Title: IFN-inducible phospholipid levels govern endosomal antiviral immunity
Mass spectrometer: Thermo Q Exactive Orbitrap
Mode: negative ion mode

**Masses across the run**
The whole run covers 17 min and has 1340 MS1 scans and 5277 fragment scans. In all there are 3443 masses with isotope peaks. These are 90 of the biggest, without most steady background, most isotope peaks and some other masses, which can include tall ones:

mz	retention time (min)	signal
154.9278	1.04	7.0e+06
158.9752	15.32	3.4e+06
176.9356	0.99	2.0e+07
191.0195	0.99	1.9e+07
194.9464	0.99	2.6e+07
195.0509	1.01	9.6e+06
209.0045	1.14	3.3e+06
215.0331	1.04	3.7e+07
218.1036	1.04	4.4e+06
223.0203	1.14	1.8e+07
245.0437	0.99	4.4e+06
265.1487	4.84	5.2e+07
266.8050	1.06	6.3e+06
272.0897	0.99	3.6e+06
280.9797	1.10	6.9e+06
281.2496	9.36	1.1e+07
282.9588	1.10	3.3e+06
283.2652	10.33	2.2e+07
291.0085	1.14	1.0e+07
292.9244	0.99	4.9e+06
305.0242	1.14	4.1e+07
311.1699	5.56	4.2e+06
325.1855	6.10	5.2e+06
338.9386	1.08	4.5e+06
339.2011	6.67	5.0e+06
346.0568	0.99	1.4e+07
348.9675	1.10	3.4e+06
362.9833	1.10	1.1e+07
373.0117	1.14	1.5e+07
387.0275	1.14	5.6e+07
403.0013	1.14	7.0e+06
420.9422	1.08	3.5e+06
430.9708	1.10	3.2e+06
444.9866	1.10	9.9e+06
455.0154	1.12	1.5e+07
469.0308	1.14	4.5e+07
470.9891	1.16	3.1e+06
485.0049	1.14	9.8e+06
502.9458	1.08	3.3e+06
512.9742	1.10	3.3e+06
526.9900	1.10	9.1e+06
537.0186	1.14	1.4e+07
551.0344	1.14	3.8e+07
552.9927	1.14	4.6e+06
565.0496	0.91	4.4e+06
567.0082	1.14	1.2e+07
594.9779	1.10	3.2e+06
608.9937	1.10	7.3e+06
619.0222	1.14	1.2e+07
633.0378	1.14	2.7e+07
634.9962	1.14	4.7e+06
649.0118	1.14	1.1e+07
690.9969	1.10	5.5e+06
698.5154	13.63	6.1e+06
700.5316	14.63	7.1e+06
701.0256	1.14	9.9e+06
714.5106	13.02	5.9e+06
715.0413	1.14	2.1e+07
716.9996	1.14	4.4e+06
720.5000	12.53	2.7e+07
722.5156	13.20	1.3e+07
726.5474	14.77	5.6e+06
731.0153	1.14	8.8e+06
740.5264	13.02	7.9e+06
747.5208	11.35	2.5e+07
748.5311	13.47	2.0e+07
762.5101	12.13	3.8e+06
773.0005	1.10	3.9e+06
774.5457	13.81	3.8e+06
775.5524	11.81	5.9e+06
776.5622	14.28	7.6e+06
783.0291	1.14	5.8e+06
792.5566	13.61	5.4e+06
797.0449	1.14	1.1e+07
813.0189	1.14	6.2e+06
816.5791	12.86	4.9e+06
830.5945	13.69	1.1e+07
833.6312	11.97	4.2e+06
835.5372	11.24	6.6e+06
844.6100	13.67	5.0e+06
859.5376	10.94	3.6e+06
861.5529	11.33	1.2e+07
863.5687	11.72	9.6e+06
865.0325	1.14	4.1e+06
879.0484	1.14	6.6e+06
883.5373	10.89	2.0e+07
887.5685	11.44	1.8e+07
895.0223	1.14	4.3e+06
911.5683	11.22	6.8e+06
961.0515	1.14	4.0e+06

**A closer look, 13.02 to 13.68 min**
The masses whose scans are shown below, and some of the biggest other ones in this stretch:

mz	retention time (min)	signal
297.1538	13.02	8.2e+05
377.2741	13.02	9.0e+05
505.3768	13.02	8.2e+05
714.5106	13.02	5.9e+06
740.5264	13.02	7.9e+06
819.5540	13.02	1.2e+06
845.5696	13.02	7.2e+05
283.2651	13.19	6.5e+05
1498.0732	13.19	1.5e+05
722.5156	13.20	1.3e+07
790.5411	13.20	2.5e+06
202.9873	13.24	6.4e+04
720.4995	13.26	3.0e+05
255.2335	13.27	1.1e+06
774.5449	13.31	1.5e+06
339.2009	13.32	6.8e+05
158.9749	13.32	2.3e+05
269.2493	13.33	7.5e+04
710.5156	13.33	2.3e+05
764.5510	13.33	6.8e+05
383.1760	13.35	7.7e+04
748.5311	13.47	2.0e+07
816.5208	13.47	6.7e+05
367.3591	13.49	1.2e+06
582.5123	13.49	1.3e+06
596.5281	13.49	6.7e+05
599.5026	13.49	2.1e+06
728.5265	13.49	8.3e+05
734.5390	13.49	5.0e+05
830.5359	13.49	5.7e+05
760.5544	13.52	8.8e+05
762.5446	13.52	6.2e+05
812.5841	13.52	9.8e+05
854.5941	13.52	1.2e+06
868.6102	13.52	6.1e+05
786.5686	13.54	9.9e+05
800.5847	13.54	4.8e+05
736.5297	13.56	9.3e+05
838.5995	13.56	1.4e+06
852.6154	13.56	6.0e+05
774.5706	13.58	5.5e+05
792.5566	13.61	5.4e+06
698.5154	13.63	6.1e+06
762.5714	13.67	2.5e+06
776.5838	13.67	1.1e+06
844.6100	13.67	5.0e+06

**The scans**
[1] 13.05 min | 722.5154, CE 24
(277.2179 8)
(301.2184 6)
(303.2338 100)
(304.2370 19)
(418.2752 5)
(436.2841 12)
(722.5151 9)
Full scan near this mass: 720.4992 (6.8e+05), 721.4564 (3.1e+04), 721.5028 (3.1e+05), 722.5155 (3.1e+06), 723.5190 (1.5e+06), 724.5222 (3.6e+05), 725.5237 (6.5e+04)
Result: C41H73NO7P-; most likely C41H74NO7P as [M-H]-. No structure assigned. Class: Glycerophospholipids.
Peaks:
  722.5151 C41H73NO7P- (precursor)
  436.2841 C21H43NO6P-
  303.2338 C20H31O2-
  301.2184 C20H29O2-
  277.2179 C18H29O2-

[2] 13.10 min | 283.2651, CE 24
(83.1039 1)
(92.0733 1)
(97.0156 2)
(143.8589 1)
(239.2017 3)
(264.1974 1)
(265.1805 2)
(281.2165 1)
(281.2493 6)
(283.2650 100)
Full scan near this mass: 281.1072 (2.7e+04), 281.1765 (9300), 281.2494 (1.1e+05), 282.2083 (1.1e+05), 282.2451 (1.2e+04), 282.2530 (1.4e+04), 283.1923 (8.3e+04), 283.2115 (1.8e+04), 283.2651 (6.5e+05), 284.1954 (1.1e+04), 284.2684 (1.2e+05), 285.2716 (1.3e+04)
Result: Composition C18H35O2-; not identified further. May be an in-source fragment.

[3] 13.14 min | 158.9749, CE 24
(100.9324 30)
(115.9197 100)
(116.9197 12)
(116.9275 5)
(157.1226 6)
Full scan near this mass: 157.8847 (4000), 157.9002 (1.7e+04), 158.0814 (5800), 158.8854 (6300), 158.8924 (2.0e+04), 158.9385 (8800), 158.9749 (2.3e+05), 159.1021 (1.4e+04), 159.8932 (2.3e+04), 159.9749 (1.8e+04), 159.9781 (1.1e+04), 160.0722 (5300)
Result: Reads as inorganic or metal-containing ion.

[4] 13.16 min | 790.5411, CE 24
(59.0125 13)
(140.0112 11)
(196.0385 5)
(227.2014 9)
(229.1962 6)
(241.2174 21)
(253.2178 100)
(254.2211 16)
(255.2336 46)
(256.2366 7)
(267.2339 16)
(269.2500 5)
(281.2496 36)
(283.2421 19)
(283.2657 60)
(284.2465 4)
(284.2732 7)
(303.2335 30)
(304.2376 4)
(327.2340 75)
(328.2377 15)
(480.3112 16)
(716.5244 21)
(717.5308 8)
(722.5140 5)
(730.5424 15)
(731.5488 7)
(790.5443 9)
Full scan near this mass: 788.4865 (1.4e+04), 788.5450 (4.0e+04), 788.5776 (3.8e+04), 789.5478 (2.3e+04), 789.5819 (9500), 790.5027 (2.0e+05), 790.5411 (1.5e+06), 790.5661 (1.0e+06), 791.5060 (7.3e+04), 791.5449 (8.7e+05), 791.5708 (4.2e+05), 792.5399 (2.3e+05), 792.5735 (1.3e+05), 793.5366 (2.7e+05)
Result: Level 3: PE 18:0_22:6 | C45H78NO8P | [M-H]-.
Peaks:
  790.5443 C45H77NO8P- (precursor)
  722.5140 C41H73NO7P- loss of C4H4O
  480.3112 C23H47NO7P-
  327.2340 C22H31O2-
  303.2335 C20H31O2-
  283.2657 C18H35O2-
  281.2496 C18H33O2-
  269.2500 C17H33O2-
  267.2339 C17H31O2-
  255.2336 C16H31O2-
  253.2178 C16H29O2-
  241.2174 C15H29O2-
  229.1962 C17H25-
  227.2014 C14H27O2-
  196.0385 C5H11NO5P-
  140.0112 C2H7NO4P-

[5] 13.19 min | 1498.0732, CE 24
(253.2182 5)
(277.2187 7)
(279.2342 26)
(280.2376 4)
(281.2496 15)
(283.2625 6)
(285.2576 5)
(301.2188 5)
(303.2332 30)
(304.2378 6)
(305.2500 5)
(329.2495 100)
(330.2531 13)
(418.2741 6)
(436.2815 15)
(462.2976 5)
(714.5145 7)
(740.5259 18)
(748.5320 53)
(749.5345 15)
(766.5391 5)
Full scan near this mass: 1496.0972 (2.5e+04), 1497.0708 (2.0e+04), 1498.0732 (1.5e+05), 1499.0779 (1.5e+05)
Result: Best ion formula, uncertain: C86H151N2O14P2-. Another ion of the same compound would help confirm this.
Peaks:
  418.2741 C21H41NO5P-
  305.2500 C20H33O2-
  303.2332 C20H31O2-
  281.2496 C18H33O2-
  279.2342 C18H31O2-
  277.2187 C18H29O2-
  253.2182 C16H29O2-

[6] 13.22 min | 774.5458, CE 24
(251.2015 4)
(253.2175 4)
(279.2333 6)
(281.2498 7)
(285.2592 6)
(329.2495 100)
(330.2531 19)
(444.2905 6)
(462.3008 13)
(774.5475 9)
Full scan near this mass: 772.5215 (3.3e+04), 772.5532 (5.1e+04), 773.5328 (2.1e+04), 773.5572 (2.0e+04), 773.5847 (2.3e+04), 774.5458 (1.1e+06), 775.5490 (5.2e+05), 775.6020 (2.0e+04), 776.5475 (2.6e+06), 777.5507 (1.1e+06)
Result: A weak lead: PE O-40:7, C45H78NO7P, [M-H]-.
Peaks:
  774.5475 C45H77NO7P- (precursor)
  462.3008 C23H45NO6P-
  444.2905 C23H43NO5P-
  329.2495 C22H33O2-
  285.2592 C21H33-
  281.2498 C18H33O2-
  279.2333 C18H31O2-
  253.2175 C16H29O2-
  251.2015 C16H27O2-

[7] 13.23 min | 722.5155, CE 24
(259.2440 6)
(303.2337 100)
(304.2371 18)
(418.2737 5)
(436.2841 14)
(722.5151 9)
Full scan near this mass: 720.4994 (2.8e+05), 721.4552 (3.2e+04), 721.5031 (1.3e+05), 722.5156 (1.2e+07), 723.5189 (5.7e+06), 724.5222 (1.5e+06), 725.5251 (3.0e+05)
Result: Composition C41H73NO7P-; not identified further.
Peaks:
  722.5151 C41H73NO7P- (precursor)
  436.2841 C21H43NO6P-
  418.2737 C21H41NO5P-
  303.2337 C20H31O2-
  259.2440 C19H31-

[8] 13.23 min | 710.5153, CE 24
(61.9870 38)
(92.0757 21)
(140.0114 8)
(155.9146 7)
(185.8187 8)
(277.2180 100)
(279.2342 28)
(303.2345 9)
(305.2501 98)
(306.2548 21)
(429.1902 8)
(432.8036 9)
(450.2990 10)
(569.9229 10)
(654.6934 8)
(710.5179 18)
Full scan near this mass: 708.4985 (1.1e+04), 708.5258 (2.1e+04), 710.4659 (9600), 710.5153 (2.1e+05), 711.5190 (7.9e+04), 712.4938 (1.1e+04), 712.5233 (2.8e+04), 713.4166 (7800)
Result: Composition C40H73NO7P-; not identified further.
Peaks:
  710.5179 C40H73NO7P- (precursor)
  450.2990 C22H45NO6P-
  305.2501 C20H33O2-
  303.2345 C20H31O2-
  279.2342 C18H31O2-
  277.2180 C18H29O2-
  140.0114 C2H7NO4P-

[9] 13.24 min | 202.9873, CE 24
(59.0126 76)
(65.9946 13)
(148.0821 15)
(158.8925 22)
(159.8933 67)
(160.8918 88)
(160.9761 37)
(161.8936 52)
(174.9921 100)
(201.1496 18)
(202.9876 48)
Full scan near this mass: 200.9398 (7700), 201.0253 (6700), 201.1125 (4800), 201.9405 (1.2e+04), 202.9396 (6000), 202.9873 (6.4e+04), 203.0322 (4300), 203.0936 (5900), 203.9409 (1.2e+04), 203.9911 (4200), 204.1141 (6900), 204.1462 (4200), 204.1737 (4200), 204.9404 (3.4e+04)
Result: Reads as inorganic or metal-containing ion. A better scan would help confirm this.

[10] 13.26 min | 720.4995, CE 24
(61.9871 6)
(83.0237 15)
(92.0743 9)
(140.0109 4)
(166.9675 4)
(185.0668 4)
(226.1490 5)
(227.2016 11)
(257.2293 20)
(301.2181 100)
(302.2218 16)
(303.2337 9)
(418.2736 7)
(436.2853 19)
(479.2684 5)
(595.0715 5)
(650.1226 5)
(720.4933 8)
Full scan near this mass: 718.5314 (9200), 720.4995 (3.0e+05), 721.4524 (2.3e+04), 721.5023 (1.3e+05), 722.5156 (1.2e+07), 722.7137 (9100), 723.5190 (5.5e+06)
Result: C41H71NO7P-; most likely C41H72NO7P as [M-H]-. No structure assigned. Class: Glycerophospholipids.
Peaks:
  720.4933 C41H71NO7P- (precursor)
  436.2853 C21H43NO6P-
  418.2736 C21H41NO5P-
  303.2337 C20H31O2-
  301.2181 C20H29O2-
  227.2016 C14H27O2-

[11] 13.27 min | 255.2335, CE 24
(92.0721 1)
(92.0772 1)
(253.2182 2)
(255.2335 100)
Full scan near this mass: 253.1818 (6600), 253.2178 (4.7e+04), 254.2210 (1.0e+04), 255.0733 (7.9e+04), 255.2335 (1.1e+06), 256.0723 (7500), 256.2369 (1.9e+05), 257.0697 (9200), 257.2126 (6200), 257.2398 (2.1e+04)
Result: Best ion formula, uncertain: C16H31O2-. May be an in-source fragment.

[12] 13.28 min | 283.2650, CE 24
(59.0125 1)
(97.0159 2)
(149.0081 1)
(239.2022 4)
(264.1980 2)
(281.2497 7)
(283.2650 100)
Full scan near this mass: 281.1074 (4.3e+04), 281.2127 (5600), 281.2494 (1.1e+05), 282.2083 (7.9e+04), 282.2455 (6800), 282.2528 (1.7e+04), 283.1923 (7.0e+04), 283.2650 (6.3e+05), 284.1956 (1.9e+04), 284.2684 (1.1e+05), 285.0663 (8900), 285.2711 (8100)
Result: Composition C18H35O2-; not identified further. May be an in-source fragment.

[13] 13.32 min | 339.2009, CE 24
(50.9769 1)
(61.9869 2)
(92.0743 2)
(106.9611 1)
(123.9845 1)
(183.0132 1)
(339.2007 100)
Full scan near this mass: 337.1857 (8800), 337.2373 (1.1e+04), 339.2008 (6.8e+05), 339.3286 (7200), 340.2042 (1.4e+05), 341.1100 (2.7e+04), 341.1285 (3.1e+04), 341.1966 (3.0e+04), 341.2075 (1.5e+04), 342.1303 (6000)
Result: Best ion formula, uncertain: C19H31O3S-. A better scan would help confirm this.

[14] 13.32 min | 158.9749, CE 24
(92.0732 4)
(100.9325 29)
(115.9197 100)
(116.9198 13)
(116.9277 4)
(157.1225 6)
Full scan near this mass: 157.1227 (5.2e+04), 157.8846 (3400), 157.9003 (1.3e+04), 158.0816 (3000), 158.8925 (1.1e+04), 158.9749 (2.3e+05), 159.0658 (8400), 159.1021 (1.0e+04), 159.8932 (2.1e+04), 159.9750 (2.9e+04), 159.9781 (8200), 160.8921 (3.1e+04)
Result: Reads as inorganic or metal-containing ion.

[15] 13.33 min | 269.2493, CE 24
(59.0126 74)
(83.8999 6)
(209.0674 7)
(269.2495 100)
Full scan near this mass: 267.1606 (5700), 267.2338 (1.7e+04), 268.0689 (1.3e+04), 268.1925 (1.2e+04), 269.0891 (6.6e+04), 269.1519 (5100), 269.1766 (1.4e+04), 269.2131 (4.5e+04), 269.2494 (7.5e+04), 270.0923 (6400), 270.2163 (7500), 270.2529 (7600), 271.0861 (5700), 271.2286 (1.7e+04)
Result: Best ion formula, uncertain: C17H33O2-. The spectrum may be mixed.

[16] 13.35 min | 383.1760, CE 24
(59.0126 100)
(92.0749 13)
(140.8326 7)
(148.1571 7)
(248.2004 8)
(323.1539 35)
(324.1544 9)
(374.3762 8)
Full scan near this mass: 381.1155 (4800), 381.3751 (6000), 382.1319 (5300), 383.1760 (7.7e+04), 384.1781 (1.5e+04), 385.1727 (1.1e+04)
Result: Losses from the precursor: C2H4O2 to 323.1539.

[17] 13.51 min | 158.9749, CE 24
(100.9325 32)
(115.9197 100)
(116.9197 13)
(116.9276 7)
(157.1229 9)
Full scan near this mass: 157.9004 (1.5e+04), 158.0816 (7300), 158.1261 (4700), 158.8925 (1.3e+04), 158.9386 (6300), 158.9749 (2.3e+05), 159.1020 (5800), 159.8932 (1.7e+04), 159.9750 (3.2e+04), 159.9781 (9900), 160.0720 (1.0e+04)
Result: Reads as inorganic or metal-containing ion.

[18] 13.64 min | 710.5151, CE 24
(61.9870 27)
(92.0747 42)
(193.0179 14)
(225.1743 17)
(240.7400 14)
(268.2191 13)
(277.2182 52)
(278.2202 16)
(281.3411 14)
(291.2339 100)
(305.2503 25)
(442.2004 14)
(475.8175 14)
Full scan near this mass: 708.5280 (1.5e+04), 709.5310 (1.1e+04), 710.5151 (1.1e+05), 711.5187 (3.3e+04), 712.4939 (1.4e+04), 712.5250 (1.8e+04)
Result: Composition C40H73NO7P-; not identified further. Class: Glycerophospholipids. A better scan would help confirm this.
Peaks:
  442.2004 C21H33NO7P-
  291.2339 C19H31O2-
  277.2182 C18H29O2-

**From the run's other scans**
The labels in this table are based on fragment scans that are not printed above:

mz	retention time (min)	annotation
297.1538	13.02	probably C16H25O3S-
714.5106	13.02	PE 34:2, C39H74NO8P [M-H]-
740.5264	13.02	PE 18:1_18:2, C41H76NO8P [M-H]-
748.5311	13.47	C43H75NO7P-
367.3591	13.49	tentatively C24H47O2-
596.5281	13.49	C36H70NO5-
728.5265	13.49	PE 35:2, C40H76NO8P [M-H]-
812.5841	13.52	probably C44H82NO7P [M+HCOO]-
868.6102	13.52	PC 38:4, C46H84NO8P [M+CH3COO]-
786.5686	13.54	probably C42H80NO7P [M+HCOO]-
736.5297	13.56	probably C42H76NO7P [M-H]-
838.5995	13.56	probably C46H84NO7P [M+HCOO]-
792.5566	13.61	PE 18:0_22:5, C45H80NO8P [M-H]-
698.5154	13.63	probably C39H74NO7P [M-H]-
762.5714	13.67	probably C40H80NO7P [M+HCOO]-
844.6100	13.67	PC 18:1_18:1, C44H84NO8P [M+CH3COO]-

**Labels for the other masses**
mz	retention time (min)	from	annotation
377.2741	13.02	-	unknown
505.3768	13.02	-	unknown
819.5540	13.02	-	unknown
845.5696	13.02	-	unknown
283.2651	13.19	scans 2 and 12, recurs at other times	probably C18H35O2- (perhaps background, or a peak's tail)
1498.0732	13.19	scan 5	tentatively C86H151N2O14P2-
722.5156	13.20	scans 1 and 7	probably C41H74NO7P [M-H]-
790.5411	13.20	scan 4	PE 18:0_22:6, C45H78NO8P [M-H]-
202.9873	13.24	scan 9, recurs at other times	probably an inorganic or metal-containing ion (perhaps background, or a peak's tail)
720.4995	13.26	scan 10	probably C41H72NO7P [M-H]-
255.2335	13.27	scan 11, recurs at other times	tentatively C16H31O2- (perhaps background, or a peak's tail)
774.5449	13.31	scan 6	tentatively PE O-40:7, C45H78NO7P [M-H]-
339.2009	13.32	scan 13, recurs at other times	tentatively C19H31O3S- (perhaps background, or a peak's tail)
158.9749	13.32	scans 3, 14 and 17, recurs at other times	probably an inorganic or metal-containing ion (perhaps background, or a peak's tail)
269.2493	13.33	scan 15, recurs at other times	tentatively C17H33O2- (the spectrum may be mixed) (perhaps background, or a peak's tail)
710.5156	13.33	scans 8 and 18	C40H73NO7P-
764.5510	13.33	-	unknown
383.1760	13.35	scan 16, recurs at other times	unknown (perhaps background, or a peak's tail)
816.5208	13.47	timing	probably [M-H+HCOONa]- of the molecule that gives 748.5311 (C43H76NO7P)
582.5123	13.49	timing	probably [M+HCOO]- of the molecule that gives 596.5281 (C34H67NO3)
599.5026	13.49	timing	probably [M+NO3]- of the molecule that gives 596.5281 (C34H67NO3)
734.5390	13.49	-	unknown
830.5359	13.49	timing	probably [M-H+CH3COONa]- of the molecule that gives 748.5311 (C43H76NO7P)
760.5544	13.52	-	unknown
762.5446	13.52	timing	probably [M+Na-2H]- of the molecule that gives 786.5686 (C42H80NO7P)
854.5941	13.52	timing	probably [M+HCOO]- of the molecule that gives 868.6102 (PC 38:4)
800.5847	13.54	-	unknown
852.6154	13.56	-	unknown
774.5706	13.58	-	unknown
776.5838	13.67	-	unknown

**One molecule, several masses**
- At 13.47 min, 3 masses probably come from one molecule, C43H76NO7P: 748.5311 [M-H]-, 816.5208 [M-H+HCOONa]- and 830.5359 [M-H+CH3COONa]-.
- At 13.49 min, 3 masses probably come from one molecule, C34H67NO3: 596.5281 [M+CH3COO]-, 582.5123 [M+HCOO]- and 599.5026 [M+NO3]-.
- At 13.52 min, 2 masses probably come from one molecule, PC 38:4 (C46H84NO8P): 868.6102 [M+CH3COO]- and 854.5941 [M+HCOO]-.
- At 13.54 min, 2 masses probably come from one molecule, C42H80NO7P: 786.5686 [M+HCOO]- and 762.5446 [M+Na-2H]-.